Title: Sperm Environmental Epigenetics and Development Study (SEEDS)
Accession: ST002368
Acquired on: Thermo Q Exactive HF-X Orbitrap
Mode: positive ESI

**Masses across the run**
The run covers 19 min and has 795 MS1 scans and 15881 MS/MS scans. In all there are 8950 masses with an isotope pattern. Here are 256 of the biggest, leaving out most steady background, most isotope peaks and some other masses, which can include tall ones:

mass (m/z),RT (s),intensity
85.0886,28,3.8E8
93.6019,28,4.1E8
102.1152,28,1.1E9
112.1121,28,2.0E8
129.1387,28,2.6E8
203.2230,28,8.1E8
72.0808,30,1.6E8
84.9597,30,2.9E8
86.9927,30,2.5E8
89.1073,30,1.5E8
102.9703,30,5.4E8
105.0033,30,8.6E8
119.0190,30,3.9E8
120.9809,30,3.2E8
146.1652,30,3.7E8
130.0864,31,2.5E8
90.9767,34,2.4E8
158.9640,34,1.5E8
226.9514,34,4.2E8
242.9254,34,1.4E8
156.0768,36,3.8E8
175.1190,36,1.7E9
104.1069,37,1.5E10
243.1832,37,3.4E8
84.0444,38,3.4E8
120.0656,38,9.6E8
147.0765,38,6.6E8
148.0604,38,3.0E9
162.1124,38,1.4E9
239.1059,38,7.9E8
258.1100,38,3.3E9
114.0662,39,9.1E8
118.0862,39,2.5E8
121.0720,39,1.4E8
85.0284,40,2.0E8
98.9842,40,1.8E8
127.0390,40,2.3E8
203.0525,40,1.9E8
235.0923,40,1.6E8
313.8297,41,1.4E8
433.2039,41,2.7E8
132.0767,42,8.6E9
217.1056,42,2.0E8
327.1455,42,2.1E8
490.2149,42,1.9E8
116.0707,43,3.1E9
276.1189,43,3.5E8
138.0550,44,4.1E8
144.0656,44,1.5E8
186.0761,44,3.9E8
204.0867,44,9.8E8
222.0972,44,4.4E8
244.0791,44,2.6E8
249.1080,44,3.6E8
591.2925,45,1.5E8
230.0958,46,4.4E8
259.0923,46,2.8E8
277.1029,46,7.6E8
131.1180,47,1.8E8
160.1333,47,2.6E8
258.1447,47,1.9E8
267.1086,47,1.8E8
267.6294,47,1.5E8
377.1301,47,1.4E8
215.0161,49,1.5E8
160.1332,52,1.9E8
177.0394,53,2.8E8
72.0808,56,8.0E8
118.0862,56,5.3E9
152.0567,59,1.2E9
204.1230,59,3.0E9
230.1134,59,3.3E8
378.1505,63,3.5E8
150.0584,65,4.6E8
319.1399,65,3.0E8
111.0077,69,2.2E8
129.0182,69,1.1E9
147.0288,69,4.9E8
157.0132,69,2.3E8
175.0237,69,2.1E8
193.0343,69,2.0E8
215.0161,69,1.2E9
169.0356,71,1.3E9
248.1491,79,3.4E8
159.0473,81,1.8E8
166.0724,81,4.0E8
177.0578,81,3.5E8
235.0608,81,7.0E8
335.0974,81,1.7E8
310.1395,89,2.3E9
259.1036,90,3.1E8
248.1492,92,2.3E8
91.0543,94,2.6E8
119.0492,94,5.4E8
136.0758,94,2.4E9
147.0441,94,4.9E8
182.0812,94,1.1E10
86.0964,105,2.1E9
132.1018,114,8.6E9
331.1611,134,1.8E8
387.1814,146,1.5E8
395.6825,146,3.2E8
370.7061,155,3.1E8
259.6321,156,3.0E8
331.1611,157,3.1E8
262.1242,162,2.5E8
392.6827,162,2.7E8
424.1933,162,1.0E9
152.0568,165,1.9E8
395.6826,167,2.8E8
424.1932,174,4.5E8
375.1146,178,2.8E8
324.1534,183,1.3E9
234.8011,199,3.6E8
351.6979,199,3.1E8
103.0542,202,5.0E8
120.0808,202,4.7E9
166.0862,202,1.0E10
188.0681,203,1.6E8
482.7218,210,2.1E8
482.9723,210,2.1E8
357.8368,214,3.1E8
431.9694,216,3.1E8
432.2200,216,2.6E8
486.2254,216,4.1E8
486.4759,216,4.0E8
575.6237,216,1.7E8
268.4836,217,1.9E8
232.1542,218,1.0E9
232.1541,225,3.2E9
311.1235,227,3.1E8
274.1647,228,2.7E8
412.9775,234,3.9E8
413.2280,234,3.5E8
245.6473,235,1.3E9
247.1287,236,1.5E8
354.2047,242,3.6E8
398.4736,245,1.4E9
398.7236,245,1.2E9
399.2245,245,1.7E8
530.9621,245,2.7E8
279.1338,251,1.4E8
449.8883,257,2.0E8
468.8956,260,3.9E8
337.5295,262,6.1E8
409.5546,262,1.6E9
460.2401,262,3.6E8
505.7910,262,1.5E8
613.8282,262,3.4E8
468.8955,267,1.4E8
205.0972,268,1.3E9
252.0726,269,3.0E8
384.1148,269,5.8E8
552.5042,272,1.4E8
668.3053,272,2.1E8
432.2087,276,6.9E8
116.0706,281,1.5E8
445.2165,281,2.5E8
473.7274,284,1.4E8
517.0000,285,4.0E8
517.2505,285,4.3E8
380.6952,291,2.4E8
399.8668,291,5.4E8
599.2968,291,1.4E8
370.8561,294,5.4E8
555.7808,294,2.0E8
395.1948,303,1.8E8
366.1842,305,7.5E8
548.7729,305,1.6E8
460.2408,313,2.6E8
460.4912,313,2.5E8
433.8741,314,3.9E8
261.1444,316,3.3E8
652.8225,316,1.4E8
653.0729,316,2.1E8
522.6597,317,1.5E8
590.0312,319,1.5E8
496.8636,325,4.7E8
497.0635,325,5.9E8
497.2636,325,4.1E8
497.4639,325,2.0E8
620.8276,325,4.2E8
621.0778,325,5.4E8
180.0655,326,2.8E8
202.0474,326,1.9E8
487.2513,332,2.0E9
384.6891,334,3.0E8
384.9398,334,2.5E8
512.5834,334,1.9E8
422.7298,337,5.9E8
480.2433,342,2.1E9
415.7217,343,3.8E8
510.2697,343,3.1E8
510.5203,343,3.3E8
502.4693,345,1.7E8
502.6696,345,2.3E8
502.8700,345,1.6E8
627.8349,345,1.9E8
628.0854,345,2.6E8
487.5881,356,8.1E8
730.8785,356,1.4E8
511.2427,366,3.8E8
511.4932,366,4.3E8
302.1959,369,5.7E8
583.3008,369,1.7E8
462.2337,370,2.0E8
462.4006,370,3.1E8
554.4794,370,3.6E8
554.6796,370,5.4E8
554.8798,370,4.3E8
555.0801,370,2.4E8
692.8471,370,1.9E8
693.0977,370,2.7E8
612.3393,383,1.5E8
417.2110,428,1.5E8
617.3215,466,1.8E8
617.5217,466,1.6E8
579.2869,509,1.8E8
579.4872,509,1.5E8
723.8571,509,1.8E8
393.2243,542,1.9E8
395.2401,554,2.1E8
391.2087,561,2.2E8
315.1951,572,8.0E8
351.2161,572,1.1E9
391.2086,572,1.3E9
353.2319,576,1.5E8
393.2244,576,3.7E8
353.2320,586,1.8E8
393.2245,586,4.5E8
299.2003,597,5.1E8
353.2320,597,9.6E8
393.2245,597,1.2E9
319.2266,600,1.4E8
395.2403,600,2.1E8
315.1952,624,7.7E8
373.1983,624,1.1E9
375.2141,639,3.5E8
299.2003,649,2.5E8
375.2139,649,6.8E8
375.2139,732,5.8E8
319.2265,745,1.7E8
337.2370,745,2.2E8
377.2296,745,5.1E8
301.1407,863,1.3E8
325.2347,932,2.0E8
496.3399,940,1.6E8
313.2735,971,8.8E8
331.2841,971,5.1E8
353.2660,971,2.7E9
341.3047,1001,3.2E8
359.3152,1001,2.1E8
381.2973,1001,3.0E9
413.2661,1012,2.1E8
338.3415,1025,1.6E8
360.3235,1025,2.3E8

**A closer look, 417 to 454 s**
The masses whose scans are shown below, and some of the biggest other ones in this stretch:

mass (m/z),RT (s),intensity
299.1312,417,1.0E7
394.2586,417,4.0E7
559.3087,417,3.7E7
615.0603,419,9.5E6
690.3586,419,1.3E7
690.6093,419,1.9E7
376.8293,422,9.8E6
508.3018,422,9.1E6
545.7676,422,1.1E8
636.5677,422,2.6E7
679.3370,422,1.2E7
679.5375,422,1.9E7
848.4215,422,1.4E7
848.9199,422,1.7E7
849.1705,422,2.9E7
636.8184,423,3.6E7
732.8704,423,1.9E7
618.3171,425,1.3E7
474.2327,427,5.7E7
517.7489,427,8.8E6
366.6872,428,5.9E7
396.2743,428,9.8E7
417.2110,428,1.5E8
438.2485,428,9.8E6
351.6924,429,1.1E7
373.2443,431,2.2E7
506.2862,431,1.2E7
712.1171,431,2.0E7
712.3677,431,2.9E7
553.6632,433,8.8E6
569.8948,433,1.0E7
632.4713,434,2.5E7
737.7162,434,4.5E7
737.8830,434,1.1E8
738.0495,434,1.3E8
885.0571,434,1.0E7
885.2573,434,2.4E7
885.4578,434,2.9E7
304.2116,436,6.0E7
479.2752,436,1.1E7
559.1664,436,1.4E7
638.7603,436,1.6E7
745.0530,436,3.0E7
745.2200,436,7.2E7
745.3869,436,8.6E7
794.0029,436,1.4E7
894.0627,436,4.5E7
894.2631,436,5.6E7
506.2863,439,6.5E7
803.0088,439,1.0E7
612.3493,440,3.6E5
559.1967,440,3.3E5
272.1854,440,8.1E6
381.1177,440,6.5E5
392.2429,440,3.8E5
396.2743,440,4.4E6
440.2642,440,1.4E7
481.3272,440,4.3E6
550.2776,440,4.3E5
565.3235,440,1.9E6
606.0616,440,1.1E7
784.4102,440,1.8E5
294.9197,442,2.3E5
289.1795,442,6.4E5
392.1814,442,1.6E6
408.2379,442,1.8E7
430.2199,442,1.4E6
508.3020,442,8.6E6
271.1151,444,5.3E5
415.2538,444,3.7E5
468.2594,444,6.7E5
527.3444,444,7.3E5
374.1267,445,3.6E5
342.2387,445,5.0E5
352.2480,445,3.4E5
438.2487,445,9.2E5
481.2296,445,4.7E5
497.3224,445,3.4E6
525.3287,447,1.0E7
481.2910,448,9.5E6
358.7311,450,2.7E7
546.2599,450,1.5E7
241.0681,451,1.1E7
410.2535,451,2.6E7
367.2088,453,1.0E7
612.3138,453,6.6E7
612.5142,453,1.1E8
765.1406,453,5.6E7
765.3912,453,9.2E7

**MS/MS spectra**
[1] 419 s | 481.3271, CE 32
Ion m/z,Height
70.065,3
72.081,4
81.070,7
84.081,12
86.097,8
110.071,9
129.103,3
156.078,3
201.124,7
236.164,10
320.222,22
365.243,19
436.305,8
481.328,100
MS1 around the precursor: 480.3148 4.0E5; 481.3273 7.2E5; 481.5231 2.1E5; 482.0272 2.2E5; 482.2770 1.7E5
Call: Best ion formula, uncertain: C26H45N2O6+. The spectrum may be mixed.
Assigned peaks: m/z 70.065 C4H8N+ | m/z 72.081 C4H10N+ | m/z 81.070 C6H9+ | m/z 84.081 C5H10N+ | m/z 86.097 C5H12N+ | m/z 129.103 C6H13N2O+ | m/z 201.124 C9H17N2O3+ | m/z 236.164 C14H22NO2+ | m/z 320.222 C19H30NO3+ | m/z 365.243 C20H33N2O4+ | m/z 436.305 C25H42NO5+ (loss of CH3NO) | m/z 481.328 C26H45N2O6+ precursor

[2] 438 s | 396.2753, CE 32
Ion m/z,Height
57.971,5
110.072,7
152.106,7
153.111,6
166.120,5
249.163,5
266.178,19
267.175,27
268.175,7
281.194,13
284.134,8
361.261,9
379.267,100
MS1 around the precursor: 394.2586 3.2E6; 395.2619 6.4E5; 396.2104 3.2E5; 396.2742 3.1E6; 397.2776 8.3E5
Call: Best ion formula, uncertain: C22H38NO5+. This scan alone may not settle the call. Some main peaks are unassigned, so the spectrum may be mixed.

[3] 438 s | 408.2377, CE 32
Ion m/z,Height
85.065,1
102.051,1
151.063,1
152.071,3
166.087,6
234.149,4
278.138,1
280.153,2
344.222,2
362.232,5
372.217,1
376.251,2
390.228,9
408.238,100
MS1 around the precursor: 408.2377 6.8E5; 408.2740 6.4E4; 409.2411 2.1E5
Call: Ion C22H34NO6+, likely [M+H]+ of C22H33NO6; structure open.
Assigned peaks: m/z 85.065 C5H9O+ | m/z 151.063 C8H9NO2+• | m/z 152.071 C8H10NO2+ | m/z 166.087 C9H12NO2+ | m/z 234.149 C14H20NO2+ | m/z 344.222 C21H30NO3+ (loss of CH2O2 + H2O) | m/z 362.232 C21H32NO4+ (loss of CH2O2) | m/z 372.217 C22H30NO4+ (loss of 2 H2O) | m/z 390.228 C22H32NO5+ (loss of H2O) | m/z 408.238 C22H34NO6+ precursor

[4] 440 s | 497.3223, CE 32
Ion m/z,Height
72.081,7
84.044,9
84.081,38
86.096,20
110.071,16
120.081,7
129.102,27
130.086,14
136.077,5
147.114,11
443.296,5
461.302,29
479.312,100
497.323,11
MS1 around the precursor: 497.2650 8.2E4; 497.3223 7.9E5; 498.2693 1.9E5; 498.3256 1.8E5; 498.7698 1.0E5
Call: Best ion formula, uncertain: C26H45N2O7+. This ion alone may not settle the call.
Assigned peaks: m/z 72.081 C4H10N+ | m/z 84.044 C4H6NO+ | m/z 84.081 C5H10N+ | m/z 86.096 C5H12N+ | m/z 120.081 C8H10N+ | m/z 129.102 C6H13N2O+ | m/z 130.086 C6H12NO2+ | m/z 136.077 C8H10NO+ | m/z 147.114 C6H15N2O2+ | m/z 461.302 C26H41N2O5+ (loss of 2 H2O) | m/z 479.312 C26H43N2O6+ (loss of H2O) | m/z 497.323 C26H45N2O7+ precursor

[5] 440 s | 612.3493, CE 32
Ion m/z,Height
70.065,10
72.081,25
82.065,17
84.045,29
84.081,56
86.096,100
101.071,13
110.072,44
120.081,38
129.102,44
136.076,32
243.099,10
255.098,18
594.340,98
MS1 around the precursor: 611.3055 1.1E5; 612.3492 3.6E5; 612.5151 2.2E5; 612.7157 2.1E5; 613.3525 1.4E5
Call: Neutral losses: H2O to 594.340. Ranked ion formulas (unconfirmed): C30H50N3O10+, score 0.53. The first would be C30H49N3O10 as [M+H]+. Assuming C30H50N3O10+: fragment formulas: 594.340 C30H48N3O9+, 255.098 C11H15N2O5+, 243.099 C10H15N2O5+, 136.076 C8H10NO+, 129.102 C6H13N2O+, 120.081 C8H10N+, 110.072 C5H8N3+, 101.071 C4H9N2O+, 86.096 C5H12N+, 84.081 C5H10N+, 84.045 C4H6NO+, 82.065 C5H8N+, 72.081 C4H10N+, 70.065 C4H8N+. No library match. The spectrum may be mixed.

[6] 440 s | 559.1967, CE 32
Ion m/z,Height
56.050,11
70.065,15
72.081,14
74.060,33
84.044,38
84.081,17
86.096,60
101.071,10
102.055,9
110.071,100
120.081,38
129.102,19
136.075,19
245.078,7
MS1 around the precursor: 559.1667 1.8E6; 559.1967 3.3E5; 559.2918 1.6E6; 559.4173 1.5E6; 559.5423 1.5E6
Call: Fragments with one fitting formula: 129.102 C6H13N2O+, 120.081 C8H10N+, 110.071 C5H8N3+, 102.055 C4H8NO2+, 101.071 C4H9N2O+, 86.096 C5H12N+, 84.081 C5H10N+, 84.044 C4H6NO+, 74.060 C3H8NO+, 72.081 C4H10N+, 70.065 C4H8N+, 56.050 C3H6N+. Commonly read as 120.081 (phenylalanine immonium), 110.071 (histidine immonium), 86.096 (leucine or isoleucine immonium), though other structures fit. No confident formula. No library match. The spectrum may be mixed.

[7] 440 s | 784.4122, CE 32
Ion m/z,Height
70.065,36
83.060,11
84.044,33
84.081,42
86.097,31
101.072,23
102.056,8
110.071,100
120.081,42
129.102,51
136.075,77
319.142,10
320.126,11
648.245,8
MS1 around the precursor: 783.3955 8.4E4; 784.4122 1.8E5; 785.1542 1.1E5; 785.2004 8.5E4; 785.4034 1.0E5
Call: Fragments with one fitting formula: 136.075 C8H10NO+, 129.102 C6H13N2O+, 120.081 C8H10N+, 110.071 C5H8N3+, 101.072 C4H9N2O+, 86.097 C5H12N+, 84.081 C5H10N+, 84.044 C4H6NO+, 83.060 C4H7N2+, 70.065 C4H8N+. Commonly read as 136.075 (tyrosine immonium), 120.081 (phenylalanine immonium), 110.071 (histidine immonium), though other structures fit. No confident formula. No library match. The spectrum may be mixed.

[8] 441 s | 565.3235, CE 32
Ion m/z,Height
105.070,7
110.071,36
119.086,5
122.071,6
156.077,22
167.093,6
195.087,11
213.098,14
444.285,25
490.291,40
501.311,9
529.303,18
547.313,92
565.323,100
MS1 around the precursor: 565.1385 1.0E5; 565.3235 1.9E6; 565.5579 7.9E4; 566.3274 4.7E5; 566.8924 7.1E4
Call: Best ion formula, uncertain: C28H45N4O8+.
Assigned peaks: m/z 105.070 C8H9+ | m/z 110.071 C5H8N3+ | m/z 119.086 C9H11+ | m/z 122.071 C6H8N3+ | m/z 156.077 C6H10N3O2+ | m/z 167.093 C7H11N4O+ | m/z 195.087 C8H11N4O2+ | m/z 213.098 C8H13N4O3+ | m/z 444.285 C25H38N3O4+ | m/z 490.291 C26H40N3O6+ (loss of C2H5NO2) | m/z 529.303 C28H41N4O6+ (loss of 2 H2O) | m/z 547.313 C28H43N4O7+ (loss of H2O) | m/z 565.323 C28H45N4O8+ precursor

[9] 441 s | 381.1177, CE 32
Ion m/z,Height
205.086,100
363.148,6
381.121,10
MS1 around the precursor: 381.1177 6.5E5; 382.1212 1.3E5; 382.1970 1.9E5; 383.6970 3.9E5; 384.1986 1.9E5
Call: Best formula C18H20O9 as [M+H]+; not identified further.
Assigned peaks: m/z 205.086 C12H13O3+ | m/z 381.121 C18H21O9+ precursor

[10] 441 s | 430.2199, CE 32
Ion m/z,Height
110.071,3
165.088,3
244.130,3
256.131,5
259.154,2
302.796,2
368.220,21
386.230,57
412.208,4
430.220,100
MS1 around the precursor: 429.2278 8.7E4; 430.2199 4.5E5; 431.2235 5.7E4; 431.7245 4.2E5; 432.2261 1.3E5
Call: Comes out with scan 3, and together they fit one molecule, C22H33NO6, as [M+H]+ there and [M+Na]+ here. So this ion is probably C22H33NNaO6+.
Assigned peaks: m/z 165.088 C8H14NaO2+ | m/z 244.130 C13H19NNaO2+ | m/z 256.131 C14H19NNaO2+ | m/z 368.220 C21H31NNaO3+ (loss of CH2O3) | m/z 386.230 C21H33NNaO4+ (loss of CO2) | m/z 430.220 C22H33NNaO6+ precursor

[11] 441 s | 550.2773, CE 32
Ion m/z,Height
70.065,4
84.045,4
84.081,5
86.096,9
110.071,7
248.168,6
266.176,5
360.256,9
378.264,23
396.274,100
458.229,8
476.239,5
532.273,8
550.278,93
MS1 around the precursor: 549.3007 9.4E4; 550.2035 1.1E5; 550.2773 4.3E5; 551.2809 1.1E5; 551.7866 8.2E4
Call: Fragments with one fitting formula: 110.071 C5H8N3+, 86.096 C5H12N+. No confident formula. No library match.

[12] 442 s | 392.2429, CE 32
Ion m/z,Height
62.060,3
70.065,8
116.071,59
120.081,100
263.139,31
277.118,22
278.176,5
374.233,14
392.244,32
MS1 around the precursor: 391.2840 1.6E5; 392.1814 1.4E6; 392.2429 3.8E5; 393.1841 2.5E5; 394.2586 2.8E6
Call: Best ion formula, uncertain: C22H34NO5+. The spectrum may be mixed.
Assigned peaks: m/z 70.065 C4H8N+ | m/z 116.071 C5H10NO2+ | m/z 120.081 C8H10N+ | m/z 278.176 C16H24NO3+ | m/z 374.233 C22H32NO4+ (loss of H2O) | m/z 392.244 C22H34NO5+ precursor

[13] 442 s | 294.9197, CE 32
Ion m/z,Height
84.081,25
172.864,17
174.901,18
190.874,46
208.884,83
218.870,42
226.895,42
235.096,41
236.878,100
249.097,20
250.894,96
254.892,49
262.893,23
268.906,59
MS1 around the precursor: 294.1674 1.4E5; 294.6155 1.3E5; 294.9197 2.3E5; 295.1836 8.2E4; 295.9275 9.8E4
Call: Reads as inorganic or metal-containing ion.

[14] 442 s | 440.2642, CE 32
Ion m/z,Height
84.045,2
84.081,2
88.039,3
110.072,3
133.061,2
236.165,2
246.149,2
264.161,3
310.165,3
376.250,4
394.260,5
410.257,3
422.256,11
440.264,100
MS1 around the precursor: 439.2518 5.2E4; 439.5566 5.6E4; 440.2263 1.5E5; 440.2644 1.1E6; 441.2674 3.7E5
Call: Best ion formula, uncertain: C23H38NO7+.
Assigned peaks: m/z 84.045 C4H6NO+ | m/z 84.081 C5H10N+ | m/z 88.039 C3H6NO2+ | m/z 236.165 C14H22NO2+ | m/z 246.149 C15H20NO2+ | m/z 310.165 C16H24NO5+ | m/z 376.250 C22H34NO4+ (loss of CH2O2 + H2O) | m/z 394.260 C22H36NO5+ (loss of CH2O2) | m/z 440.264 C23H38NO7+ precursor

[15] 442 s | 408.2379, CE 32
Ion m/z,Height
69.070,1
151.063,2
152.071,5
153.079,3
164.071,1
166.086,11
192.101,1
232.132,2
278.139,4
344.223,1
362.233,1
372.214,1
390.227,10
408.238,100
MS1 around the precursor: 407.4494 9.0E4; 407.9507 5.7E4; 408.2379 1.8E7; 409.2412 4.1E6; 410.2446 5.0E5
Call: Ion C22H34NO6+, likely [M+H]+ of C22H33NO6; structure open.
Assigned peaks: m/z 69.070 C5H9+ | m/z 151.063 C8H9NO2+• | m/z 152.071 C8H10NO2+ | m/z 153.079 C8H11NO2+• | m/z 164.071 C9H10NO2+ | m/z 166.086 C9H12NO2+ | m/z 192.101 C11H14NO2+ | m/z 232.132 C14H18NO2+ | m/z 278.139 C15H20NO4+ | m/z 344.223 C21H30NO3+ (loss of CH2O2 + H2O) | m/z 362.233 C21H32NO4+ (loss of CH2O2) | m/z 390.227 C22H32NO5+ (loss of H2O) | m/z 408.238 C22H34NO6+ precursor

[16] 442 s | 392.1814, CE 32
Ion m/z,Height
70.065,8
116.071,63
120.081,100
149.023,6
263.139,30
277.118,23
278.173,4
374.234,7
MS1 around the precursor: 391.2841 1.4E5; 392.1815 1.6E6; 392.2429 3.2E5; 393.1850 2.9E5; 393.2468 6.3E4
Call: Ion C19H26N3O6+, likely [M+H]+ of C19H25N3O6; structure open. Class: Carboxylic acids and derivatives.
Assigned peaks: m/z 70.065 C4H8N+ | m/z 116.071 C5H10NO2+ | m/z 120.081 C8H10N+ | m/z 149.023 C8H5O3+ | m/z 263.139 C14H19N2O3+ | m/z 277.118 C14H17N2O4+
Ranked candidates for C19H25N3O6 [M+H]+: NC(CCC(=O)NC(Cc1ccccc1)C(=O)N1CCCC1C(=O)O)C(=O)O (in silico) 0.20 | not listed 0.80

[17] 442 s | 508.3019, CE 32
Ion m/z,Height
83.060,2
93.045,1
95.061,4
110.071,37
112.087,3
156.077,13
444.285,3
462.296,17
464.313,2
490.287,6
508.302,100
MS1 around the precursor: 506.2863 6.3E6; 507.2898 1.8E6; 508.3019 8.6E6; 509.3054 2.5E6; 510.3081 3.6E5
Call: Best ion formula, uncertain: C26H42N3O7+.
Assigned peaks: m/z 83.060 C4H7N2+ | m/z 95.061 C5H7N2+ | m/z 110.071 C5H8N3+ | m/z 112.087 C5H10N3+ | m/z 156.077 C6H10N3O2+ | m/z 444.285 C25H38N3O4+ (loss of CH2O2 + H2O) | m/z 462.296 C25H40N3O5+ (loss of CH2O2) | m/z 464.313 C25H42N3O5+ (loss of CO2) | m/z 508.302 C26H42N3O7+ precursor

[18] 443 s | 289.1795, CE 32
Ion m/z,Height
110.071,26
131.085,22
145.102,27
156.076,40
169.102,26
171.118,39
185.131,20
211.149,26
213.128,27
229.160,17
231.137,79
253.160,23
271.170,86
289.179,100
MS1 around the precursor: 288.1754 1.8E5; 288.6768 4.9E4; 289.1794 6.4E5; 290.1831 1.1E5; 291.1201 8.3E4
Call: Neutral losses: H2O to 271.170. Fragments with one fitting formula: 169.102 C13H13+, 145.102 C11H13+, 131.085 C10H11+, 110.071 C5H8N3+. Commonly read as 110.071 (histidine immonium), though other structures fit. No confident formula. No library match.

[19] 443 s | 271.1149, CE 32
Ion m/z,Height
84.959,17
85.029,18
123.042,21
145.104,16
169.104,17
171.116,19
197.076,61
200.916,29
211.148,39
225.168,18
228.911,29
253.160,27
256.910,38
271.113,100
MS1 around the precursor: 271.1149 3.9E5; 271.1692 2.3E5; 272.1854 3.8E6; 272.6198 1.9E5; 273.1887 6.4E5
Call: Fragments with one fitting formula: 85.029 C4H5O2+. No confident formula. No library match.

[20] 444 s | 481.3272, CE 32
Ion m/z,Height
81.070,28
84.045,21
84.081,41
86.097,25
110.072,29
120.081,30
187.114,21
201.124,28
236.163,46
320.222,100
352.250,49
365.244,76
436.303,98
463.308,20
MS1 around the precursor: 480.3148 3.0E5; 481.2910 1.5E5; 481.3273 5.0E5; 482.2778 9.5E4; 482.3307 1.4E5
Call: Fragments with one fitting formula: 120.081 C8H10N+, 86.097 C5H12N+, 84.081 C5H10N+, 84.045 C4H6NO+, 81.070 C6H9+. Commonly read as 120.081 (phenylalanine immonium), 86.097 (leucine or isoleucine immonium), 84.081 (lysine or pipecolate immonium), though other structures fit. No confident formula. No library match.

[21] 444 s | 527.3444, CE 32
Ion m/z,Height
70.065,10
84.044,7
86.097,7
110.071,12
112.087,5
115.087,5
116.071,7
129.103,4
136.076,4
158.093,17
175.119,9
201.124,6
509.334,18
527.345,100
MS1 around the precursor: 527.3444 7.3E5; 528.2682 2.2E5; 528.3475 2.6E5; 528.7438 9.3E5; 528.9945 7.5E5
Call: Best ion formula, uncertain: C26H47N4O7+.
Assigned peaks: m/z 70.065 C4H8N+ | m/z 84.044 C4H6NO+ | m/z 86.097 C5H12N+ | m/z 110.071 C5H8N3+ | m/z 112.087 C5H10N3+ | m/z 115.087 C5H11N2O+ | m/z 116.071 C5H10NO2+ | m/z 129.103 C6H13N2O+ | m/z 136.076 C8H10NO+ | m/z 158.093 C6H12N3O2+ | m/z 175.119 C6H15N4O2+ | m/z 201.124 C9H17N2O3+ | m/z 509.334 C26H45N4O6+ (loss of H2O) | m/z 527.345 C26H47N4O7+ precursor

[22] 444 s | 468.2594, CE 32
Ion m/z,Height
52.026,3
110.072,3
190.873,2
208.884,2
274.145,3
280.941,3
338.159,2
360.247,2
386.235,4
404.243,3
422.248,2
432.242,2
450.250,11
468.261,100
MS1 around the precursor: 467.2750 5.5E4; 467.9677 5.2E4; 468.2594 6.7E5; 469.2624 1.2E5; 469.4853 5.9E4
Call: Best ion formula, uncertain: C24H38NO8+. This scan alone may not settle the call.
Assigned peaks: m/z 274.145 C16H20NO3+ | m/z 338.159 C17H24NO6+ | m/z 404.243 C23H34NO5+ (loss of CH2O2 + H2O) | m/z 450.250 C24H36NO7+ (loss of H2O) | m/z 468.261 C24H38NO8+ precursor

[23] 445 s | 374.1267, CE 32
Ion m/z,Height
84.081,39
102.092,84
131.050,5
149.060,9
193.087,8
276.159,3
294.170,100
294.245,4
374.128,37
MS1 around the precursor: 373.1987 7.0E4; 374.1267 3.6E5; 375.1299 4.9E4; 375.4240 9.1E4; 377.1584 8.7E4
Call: Ion C16H24NO7S+, likely [M+H]+ of C16H23NO7S; structure open.
Assigned peaks: m/z 84.081 C5H10N+ | m/z 102.092 C5H12NO+ | m/z 131.050 C9H7O+ | m/z 149.060 C9H9O2+ | m/z 193.087 C11H13O3+ | m/z 294.170 C16H24NO4+ (loss of SO3) | m/z 374.128 C16H24NO7S+ precursor
Ranked candidates for C16H23NO7S [M+H]+: O=C(CCCCc1ccc(O)c(OS(=O)(=O)O)c1)N1CCC(O)CC1 0.46 | O=C(CCCCc1ccc(O)c(OS(=O)(=O)O)c1)N1CCCC(O)C1 (in silico) 0.03 | not listed 0.51

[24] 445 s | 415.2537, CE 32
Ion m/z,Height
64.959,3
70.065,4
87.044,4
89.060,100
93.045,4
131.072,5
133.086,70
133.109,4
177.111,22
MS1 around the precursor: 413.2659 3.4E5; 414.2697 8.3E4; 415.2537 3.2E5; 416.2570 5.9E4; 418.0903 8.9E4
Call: [M+H]+ of C18H38O10: Nonaethylene glycol, OCCOCCOCCOCCOCCOCCOCCOCCOCCO. Class: Organooxygen compounds.
Assigned peaks: m/z 89.060 C4H9O2+ | m/z 133.086 C6H13O3+
Ranked candidates for C18H38O10 [M+H]+: Nonaethylene glycol, OCCOCCOCCOCCOCCOCCOCCOCCOCCO 0.92 | not listed 0.08

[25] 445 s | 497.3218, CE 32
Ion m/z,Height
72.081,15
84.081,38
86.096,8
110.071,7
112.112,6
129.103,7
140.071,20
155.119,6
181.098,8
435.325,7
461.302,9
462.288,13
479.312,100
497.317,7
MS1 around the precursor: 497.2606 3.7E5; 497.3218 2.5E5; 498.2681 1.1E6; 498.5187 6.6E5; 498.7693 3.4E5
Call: Best ion formula, uncertain: C26H45N2O7+. The spectrum may be mixed.
Assigned peaks: m/z 72.081 C4H10N+ | m/z 84.081 C5H10N+ | m/z 86.096 C5H12N+ | m/z 112.112 C7H14N+ | m/z 129.103 C6H13N2O+ | m/z 140.071 C7H10NO2+ | m/z 155.119 C8H15N2O+ | m/z 181.098 C9H13N2O2+ | m/z 461.302 C26H41N2O5+ (loss of 2 H2O) | m/z 479.312 C26H43N2O6+ (loss of H2O) | m/z 497.317 C26H45N2O7+ precursor

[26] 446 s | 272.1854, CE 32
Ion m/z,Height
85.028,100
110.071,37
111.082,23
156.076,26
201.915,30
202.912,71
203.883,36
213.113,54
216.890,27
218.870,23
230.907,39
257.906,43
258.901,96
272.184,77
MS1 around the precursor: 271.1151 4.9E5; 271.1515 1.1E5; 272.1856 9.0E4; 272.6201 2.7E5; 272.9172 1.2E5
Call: Composition C14H26NO4+; not identified further. This scan alone may not settle the call. Some main peaks are unassigned, so the spectrum may be mixed. The spectrum may be mixed.

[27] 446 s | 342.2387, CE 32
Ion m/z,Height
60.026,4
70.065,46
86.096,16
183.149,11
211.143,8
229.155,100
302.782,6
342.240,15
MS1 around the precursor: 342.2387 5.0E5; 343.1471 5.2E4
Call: C17H31N3O4, seen as [M+H]+. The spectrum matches diprotin A, CCC(C)C(N)C(=O)N1CCCC1C(=O)NC(C(=O)O)C(C)CC (MSI level 2). Regioisomers cannot be ruled out by MS2.
Assigned peaks: m/z 70.065 C4H8N+ | m/z 86.096 C5H12N+ | m/z 183.149 C10H19N2O+ | m/z 229.155 C11H21N2O3+ | m/z 342.240 C17H32N3O4+ precursor

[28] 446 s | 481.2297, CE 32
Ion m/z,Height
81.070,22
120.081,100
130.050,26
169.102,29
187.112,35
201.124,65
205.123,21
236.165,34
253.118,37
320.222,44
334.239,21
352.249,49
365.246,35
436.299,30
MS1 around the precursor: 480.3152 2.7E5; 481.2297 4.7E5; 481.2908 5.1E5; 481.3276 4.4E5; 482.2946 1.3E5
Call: Ion C22H33N4O8+, likely [M+H]+ of C22H32N4O8; structure open. Class: Polypeptides.
Assigned peaks: m/z 81.070 C6H9+ | m/z 120.081 C8H10N+ | m/z 130.050 C5H8NO3+ | m/z 169.102 C13H13+ | m/z 187.112 C13H15O+ | m/z 201.124 C9H17N2O3+ | m/z 205.123 C13H17O2+ | m/z 236.165 C14H22NO2+ | m/z 253.118 C12H17N2O4+ | m/z 320.222 C19H30NO3+ | m/z 334.239 C20H32NO3+

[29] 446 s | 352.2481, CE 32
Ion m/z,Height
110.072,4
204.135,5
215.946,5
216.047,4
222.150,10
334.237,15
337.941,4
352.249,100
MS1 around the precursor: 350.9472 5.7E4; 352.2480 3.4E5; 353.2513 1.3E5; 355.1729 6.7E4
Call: Best ion formula, uncertain: C20H34NO4+.
Assigned peaks: m/z 222.150 C13H20NO2+ | m/z 334.237 C20H32NO3+ (loss of H2O) | m/z 352.249 C20H34NO4+ precursor

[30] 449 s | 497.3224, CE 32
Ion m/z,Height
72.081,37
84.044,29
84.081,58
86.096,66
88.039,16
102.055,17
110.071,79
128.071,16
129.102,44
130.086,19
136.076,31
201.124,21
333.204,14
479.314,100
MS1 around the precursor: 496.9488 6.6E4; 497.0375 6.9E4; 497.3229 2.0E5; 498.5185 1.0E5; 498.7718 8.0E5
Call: Best ion formula, uncertain: C26H45N2O7+. This ion alone may not settle the call.
Assigned peaks: m/z 72.081 C4H10N+ | m/z 84.044 C4H6NO+ | m/z 84.081 C5H10N+ | m/z 86.096 C5H12N+ | m/z 88.039 C3H6NO2+ | m/z 102.055 C4H8NO2+ | m/z 128.071 C6H10NO2+ | m/z 129.102 C6H13N2O+ | m/z 130.086 C6H12NO2+ | m/z 136.076 C8H10NO+ | m/z 201.124 C9H17N2O3+

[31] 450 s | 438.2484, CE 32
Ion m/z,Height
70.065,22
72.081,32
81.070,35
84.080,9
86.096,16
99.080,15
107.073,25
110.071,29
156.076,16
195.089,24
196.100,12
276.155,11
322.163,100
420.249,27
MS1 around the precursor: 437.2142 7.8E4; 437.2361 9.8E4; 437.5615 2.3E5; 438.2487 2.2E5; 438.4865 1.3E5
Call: Fragments with one fitting formula: 156.076 C6H10N3O2+, 99.080 C6H11O+, 86.096 C5H12N+, 84.080 C5H10N+, 81.070 C6H9+, 72.081 C4H10N+, 70.065 C4H8N+. Commonly read as 86.096 (leucine or isoleucine immonium), 70.065 (proline immonium), though other structures fit. No confident formula. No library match. The spectrum may be mixed.

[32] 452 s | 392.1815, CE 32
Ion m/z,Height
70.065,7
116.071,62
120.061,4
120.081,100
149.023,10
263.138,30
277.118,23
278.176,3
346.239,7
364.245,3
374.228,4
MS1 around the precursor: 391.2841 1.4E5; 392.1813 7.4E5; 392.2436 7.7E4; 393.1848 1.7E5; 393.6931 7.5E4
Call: Ion C19H26N3O6+, likely [M+H]+ of C19H25N3O6; structure open.
Assigned peaks: m/z 70.065 C4H8N+ | m/z 116.071 C5H10NO2+ | m/z 120.081 C8H10N+ | m/z 149.023 C8H5O3+ | m/z 263.138 C14H19N2O3+ | m/z 277.118 C14H17N2O4+
Ranked candidates for C19H25N3O6 [M+H]+: NC(CCC(=O)NC(Cc1ccccc1)C(=O)N1CCCC1C(=O)O)C(=O)O (in silico) 0.20 | not listed 0.80

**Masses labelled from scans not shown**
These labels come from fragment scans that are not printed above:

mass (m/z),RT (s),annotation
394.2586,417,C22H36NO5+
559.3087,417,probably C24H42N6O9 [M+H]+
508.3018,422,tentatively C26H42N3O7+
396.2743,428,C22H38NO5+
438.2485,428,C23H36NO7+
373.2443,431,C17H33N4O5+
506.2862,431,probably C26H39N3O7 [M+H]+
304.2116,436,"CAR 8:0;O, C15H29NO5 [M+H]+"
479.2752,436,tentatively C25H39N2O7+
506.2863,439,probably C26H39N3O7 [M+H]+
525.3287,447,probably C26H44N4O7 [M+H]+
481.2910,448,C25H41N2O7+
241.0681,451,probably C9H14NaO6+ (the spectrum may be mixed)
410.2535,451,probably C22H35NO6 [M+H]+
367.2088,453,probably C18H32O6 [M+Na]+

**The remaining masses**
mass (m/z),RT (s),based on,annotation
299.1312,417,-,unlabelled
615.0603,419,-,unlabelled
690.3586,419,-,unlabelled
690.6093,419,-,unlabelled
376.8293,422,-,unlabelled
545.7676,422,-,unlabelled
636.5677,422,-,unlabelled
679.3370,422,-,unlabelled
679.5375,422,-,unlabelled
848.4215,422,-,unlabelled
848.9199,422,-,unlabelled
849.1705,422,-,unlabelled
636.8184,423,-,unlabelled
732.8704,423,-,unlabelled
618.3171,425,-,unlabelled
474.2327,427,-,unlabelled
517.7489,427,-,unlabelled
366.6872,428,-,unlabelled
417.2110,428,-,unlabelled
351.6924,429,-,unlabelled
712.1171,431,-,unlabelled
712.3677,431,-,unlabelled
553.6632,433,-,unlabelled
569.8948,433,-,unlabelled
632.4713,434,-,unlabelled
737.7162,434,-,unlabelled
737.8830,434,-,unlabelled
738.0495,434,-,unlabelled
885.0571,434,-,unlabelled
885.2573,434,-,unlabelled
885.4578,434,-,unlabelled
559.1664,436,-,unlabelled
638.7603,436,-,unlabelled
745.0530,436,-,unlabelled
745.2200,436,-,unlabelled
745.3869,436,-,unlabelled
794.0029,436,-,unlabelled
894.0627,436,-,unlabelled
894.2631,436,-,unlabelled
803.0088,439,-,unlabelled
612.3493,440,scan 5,unlabelled
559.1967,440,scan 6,unlabelled
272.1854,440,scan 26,probably C14H26NO4+ (the spectrum may be mixed)
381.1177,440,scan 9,probably C18H20O9 [M+H]+
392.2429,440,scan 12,tentatively C22H34NO5+ (the spectrum may be mixed)
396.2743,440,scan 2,tentatively C22H38NO5+ (the spectrum may be mixed)
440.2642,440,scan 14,tentatively C23H38NO7+
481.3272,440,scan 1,tentatively C26H45N2O6+ (the spectrum may be mixed)
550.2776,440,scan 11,unlabelled
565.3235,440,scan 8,tentatively C28H45N4O8+
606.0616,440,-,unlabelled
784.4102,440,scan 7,unlabelled
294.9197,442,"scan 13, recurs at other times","probably an inorganic or metal-containing ion (perhaps background, or a peak's tail)"
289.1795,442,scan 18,unlabelled
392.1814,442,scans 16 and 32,probably C19H25N3O6 [M+H]+
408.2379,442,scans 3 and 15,probably C22H33NO6 [M+H]+
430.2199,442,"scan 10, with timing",probably [M+Na]+ of the molecule that gives 408.2379 (C22H33NO6)
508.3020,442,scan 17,tentatively C26H42N3O7+
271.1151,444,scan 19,unlabelled
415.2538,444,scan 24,"Nonaethylene glycol, C18H38O10 [M+H]+, usually a lab contaminant"
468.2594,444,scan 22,tentatively C24H38NO8+
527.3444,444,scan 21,tentatively C26H47N4O7+
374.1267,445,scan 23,probably C16H23NO7S [M+H]+
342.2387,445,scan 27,"putatively diprotin A or an isomer, C17H31N3O4 [M+H]+"
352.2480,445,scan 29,tentatively C20H34NO4+
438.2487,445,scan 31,unlabelled
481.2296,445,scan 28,probably C22H32N4O8 [M+H]+
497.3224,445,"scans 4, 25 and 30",tentatively C26H45N2O7+
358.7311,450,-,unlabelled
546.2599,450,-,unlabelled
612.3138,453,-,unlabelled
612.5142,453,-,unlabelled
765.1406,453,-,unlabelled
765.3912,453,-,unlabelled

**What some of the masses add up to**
- At 442 s, 2 masses probably come from one molecule, C22H33NO6: 408.2379 [M+H]+ and 430.2199 [M+Na]+.